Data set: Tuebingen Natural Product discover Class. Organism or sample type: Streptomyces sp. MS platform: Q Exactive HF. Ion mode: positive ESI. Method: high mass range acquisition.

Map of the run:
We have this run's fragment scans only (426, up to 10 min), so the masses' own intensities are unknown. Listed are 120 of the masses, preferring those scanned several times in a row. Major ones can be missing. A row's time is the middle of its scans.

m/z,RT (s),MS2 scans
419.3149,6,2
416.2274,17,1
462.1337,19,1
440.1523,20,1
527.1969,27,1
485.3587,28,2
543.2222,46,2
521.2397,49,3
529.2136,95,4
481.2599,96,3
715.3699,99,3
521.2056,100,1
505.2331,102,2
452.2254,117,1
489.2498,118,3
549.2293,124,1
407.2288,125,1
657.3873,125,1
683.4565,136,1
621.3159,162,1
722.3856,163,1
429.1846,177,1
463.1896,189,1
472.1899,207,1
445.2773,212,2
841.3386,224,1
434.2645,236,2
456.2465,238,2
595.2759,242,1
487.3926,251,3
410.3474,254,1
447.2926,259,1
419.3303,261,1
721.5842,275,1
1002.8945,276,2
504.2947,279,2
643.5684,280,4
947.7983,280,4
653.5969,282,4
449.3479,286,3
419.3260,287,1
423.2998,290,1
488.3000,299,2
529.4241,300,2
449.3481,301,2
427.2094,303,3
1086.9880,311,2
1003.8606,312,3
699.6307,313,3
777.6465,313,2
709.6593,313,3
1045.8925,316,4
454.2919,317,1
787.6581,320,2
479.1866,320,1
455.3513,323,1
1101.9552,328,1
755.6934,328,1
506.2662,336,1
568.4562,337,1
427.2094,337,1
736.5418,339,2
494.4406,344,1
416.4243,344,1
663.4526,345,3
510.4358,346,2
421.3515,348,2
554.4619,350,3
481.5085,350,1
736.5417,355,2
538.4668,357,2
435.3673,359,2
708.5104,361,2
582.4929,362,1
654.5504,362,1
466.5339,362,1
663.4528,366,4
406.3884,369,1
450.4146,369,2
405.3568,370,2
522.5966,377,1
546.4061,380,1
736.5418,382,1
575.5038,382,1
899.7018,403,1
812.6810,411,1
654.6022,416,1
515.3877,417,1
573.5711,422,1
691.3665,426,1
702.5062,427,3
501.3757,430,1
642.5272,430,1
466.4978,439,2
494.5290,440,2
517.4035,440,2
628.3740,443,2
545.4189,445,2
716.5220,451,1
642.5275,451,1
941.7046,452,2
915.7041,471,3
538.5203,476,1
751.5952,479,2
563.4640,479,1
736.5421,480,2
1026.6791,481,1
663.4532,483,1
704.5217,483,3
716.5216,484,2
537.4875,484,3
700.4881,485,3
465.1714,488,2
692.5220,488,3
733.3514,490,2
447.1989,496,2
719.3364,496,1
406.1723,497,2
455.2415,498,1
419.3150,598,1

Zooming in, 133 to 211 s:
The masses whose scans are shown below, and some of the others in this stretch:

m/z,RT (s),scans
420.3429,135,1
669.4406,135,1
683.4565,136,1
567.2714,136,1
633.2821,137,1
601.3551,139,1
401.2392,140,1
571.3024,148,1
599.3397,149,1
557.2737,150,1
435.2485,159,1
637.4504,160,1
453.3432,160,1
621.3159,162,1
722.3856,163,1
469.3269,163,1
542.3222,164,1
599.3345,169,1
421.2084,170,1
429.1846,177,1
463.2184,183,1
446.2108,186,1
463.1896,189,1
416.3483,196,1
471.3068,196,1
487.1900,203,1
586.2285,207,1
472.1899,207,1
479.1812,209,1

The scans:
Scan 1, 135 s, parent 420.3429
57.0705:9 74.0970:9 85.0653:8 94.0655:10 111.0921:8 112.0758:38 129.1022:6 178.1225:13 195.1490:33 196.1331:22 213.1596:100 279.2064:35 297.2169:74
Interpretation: Low-mass fragments fit 129.1022 C6H13N2O+, 112.0758 C6H10NO+, 111.0921 C6H11N2+, 94.0655 C6H8N+, 85.0653 C5H9O+, 74.0970 C4H12N+. Tentative formulas, best first: C21H46N3O5+, score 0.41.

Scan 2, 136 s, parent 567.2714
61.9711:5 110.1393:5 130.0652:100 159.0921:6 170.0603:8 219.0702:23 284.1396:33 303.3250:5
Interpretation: Ion formula C32H35N6O4+; adduct and structure open. Estimated probability 1.00.
Fragment ions: 130.0652 C9H8N+; 159.0921 C10H11N2+; 170.0603 C11H8NO+; 284.1396 C16H18N3O2+

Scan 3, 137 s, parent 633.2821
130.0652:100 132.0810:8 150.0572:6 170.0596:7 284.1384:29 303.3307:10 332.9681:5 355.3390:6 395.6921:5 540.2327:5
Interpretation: Low-mass fragments fit 132.0810 C9H10N+, 130.0652 C9H8N+.

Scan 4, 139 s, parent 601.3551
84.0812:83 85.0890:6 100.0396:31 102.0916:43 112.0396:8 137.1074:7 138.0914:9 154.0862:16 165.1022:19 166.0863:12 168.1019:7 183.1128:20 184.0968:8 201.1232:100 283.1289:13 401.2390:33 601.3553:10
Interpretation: Neutral formula C27H48N6O9 ([M+H]+); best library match deferrioxamine E, SMILES O=C1CCC(=O)N(O)CCCCCNC(=O)CCC(=O)N(O)CCCCCNC(=O)CCC(=O)N(O)CCCCCN1. Compound class: Phenylpropanoids and polyketides > Macrolactams.
Fragment ions: 84.0812 C5H10N+; 100.0396 C4H6NO2+; 102.0916 C5H12NO+; 112.0396 C5H6NO2+; 137.1074 C8H13N2+; 138.0914 C8H12NO+; 154.0862 C8H12NO2+; 165.1022 C9H13N2O+; 166.0863 C9H12NO2+; 168.1019 C9H14NO2+; 183.1128 C9H15N2O2+; 184.0968 C9H14NO3+; 201.1232 C9H17N2O3+; 283.1289 C13H19N2O5+; 401.2390 C18H33N4O6+; 601.3553 C27H49N6O9+ (precursor)

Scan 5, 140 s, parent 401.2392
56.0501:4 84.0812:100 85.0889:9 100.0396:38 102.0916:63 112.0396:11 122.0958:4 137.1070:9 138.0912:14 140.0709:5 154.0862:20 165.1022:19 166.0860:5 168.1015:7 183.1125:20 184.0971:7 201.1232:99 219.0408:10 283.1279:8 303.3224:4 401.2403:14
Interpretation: Formula C18H32N4O6, ion [M+H]+. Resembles Bisucaberin (C1CCCNC(=O)CCC(=O)N(O)CCCCCNC(=O)CCC(=O)N(O)C1) but not peak for peak; possibly an isomer.
Fragment ions: 84.0812 C5H10N+; 100.0396 C4H6NO2+; 102.0916 C5H12NO+; 112.0396 C5H6NO2+; 122.0958 C8H12N+; 137.1070 C8H13N2+; 138.0912 C8H12NO+; 140.0709 C7H10NO2+; 154.0862 C8H12NO2+; 165.1022 C9H13N2O+; 166.0860 C9H12NO2+; 168.1015 C9H14NO2+; 183.1125 C9H15N2O2+; 184.0971 C9H14NO3+; 201.1232 C9H17N2O3+; 401.2403 C18H33N4O6+ (precursor)

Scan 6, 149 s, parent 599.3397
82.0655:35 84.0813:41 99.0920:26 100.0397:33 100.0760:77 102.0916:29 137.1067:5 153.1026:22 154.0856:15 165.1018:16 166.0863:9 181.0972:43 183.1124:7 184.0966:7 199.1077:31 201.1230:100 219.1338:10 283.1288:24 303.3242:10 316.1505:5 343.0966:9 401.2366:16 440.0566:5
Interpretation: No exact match. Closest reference: desmethylenylnocardamine, O=C1CCC(=O)N(O)CCCCCNC(=O)CCC(=O)N(O)CCCCNC(=O)CCC(=O)N(O)CCCCCN1 ([M+H]+ 587.3399), shifted by +12.0000 (+C). That gives C27H46N6O9 ([M+H]+). The link is tentative.
Fragment ions: 82.0655 C5H8N+; 84.0813 C5H10N+; 100.0397 C4H6NO2+; 100.0760 C5H10NO+; 102.0916 C5H12NO+; 137.1067 C8H13N2+; 154.0856 C8H12NO2+; 165.1018 C9H13N2O+; 166.0863 C9H12NO2+; 181.0972 C9H13N2O2+; 183.1124 C9H15N2O2+; 184.0966 C9H14NO3+; 199.1077 C9H15N2O3+; 201.1230 C9H17N2O3+; 219.1338 C9H19N2O4+; 283.1288 C13H19N2O5+; 401.2366 C13H33N6O8+

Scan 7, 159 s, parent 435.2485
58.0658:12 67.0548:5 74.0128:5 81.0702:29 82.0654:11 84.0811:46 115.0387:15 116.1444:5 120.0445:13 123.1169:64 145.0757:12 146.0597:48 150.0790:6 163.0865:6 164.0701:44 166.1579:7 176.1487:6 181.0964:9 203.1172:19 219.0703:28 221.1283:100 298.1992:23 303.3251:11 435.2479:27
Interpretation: Ion C23H35N2O6+, likely [M+H]+ of C23H34N2O6; structure open. Estimated probability 0.97. Likely class: Benzene and substituted derivatives.
Fragment ions: 58.0658 C3H8N+; 67.0548 C5H7+; 81.0702 C6H9+; 82.0654 C5H8N+; 84.0811 C5H10N+; 115.0387 C5H7O3+; 116.1444 C7H18N+; 120.0445 C7H6NO+; 123.1169 C9H15+; 145.0757 C9H9N2+; 146.0597 C9H8NO+; 163.0865 C9H11N2O+; 164.0701 C9H10NO2+; 203.1172 C12H15N2O+; 221.1283 C12H17N2O2+; 435.2479 C23H35N2O6+ (precursor)

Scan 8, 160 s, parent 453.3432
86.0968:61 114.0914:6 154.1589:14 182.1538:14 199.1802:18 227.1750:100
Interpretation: Ion formula C24H45N4O4+; adduct and structure open. Estimated probability 0.99. Likely class: Carboxylic acids and derivatives.
Fragment ions: 86.0968 C5H12N+; 114.0914 C6H12NO+; 154.1589 C10H20N+; 182.1538 C11H20NO+; 199.1802 C11H23N2O+; 227.1750 C12H23N2O2+

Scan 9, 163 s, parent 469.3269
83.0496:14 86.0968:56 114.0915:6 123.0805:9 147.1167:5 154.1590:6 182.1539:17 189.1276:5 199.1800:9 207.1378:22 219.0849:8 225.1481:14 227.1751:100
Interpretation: Tentative formulas, best first: C25H45N2O6+, score 0.57. If C25H45N2O6+: assigned product ions: 227.1751 C12H23N2O2+, 225.1481 C13H21O3+, 207.1378 C13H19O2+, 199.1800 C11H23N2O+, 189.1276 C13H17O+, 182.1539 C11H20NO+, 154.1590 C10H20N+, 147.1167 C11H15+, 123.0805 C8H11O+, 114.0915 C6H12NO+, 86.0968 C5H12N+, 83.0496 C5H7O+.

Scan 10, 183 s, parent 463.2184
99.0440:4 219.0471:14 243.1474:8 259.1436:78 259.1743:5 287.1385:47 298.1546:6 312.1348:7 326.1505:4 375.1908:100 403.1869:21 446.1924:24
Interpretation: Ion formula C22H31N4O7+; adduct and structure open. Estimated probability 0.93.
Fragment ions: 99.0440 C5H7O2+; 259.1436 C15H19N2O2+; 287.1385 C16H19N2O3+; 298.1546 C17H20N3O2+; 312.1348 C17H18N3O3+; 326.1505 C18H20N3O3+; 375.1908 C20H27N2O5+; 403.1869 C21H27N2O6+; 446.1924 C22H28N3O7+

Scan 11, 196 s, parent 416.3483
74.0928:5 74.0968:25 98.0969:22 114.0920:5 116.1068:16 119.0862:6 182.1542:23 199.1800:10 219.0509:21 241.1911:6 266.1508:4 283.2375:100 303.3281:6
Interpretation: Low-mass fragments fit 116.1068 C6H14NO+, 98.0969 C6H12N+, 74.0968 C4H12N+.

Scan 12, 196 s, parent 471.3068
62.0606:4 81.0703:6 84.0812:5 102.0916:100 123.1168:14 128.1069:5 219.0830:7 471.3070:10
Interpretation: Best ion formula, uncertain: C24H43N2O7+. Estimated probability 0.80.
Fragment ions: 62.0606 C2H8NO+; 81.0703 C6H9+; 84.0812 C5H10N+; 102.0916 C5H12NO+; 123.1168 C9H15+; 128.1069 C7H14NO+; 471.3070 C24H43N2O7+ (precursor)

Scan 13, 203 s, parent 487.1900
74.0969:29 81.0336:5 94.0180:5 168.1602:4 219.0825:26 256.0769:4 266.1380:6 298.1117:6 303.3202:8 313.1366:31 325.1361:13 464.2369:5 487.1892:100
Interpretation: Low-mass fragments fit 81.0336 C5H5O+, 74.0969 C4H12N+.

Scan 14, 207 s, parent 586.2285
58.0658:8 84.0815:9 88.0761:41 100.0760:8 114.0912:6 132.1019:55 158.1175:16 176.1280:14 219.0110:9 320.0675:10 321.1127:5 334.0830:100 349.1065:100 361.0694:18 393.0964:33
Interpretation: Ion formula C30H36NO11+; adduct and structure open. Estimated probability 0.99. Likely class: Anthracyclines.
Fragment ions: 58.0658 C3H8N+; 84.0815 C5H10N+; 88.0761 C4H10NO+; 100.0760 C5H10NO+; 114.0912 C6H12NO+; 132.1019 C6H14NO2+; 158.1175 C8H16NO2+; 176.1280 C8H18NO3+; 320.0675 C19H12O5+•; 321.1127 C20H17O4+; 349.1065 C21H17O5+; 393.0964 C22H17O7+

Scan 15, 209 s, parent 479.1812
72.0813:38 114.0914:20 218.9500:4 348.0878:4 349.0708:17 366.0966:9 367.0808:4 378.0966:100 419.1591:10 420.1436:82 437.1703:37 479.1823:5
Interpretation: Low-mass fragments fit 114.0914 C6H12NO+, 72.0813 C4H10N+. Tentative formulas, best first: C26H27N2O7+, score 0.36.

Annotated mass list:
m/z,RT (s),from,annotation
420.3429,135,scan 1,not assigned
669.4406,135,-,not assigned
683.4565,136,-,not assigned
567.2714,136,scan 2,C32H35N6O4+
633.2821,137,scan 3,not assigned
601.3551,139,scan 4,"putatively deferrioxamine E, C27H48N6O9 [M+H]+"
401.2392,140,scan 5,"tentatively Bisucaberin or an isomer, C18H32N4O6 [M+H]+"
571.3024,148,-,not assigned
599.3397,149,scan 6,probably C27H46N6O9 [M+H]+
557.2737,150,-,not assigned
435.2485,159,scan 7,probably C23H34N2O6 [M+H]+
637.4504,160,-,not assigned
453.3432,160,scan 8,C24H45N4O4+
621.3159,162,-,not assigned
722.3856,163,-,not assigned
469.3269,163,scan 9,not assigned
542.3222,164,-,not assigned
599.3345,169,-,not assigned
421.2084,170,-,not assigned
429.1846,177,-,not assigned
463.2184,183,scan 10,C22H31N4O7+
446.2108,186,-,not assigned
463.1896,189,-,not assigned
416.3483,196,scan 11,not assigned
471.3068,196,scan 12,tentatively C24H43N2O7+
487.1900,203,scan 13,not assigned
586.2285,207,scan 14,C30H36NO11+
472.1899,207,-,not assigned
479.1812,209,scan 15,not assigned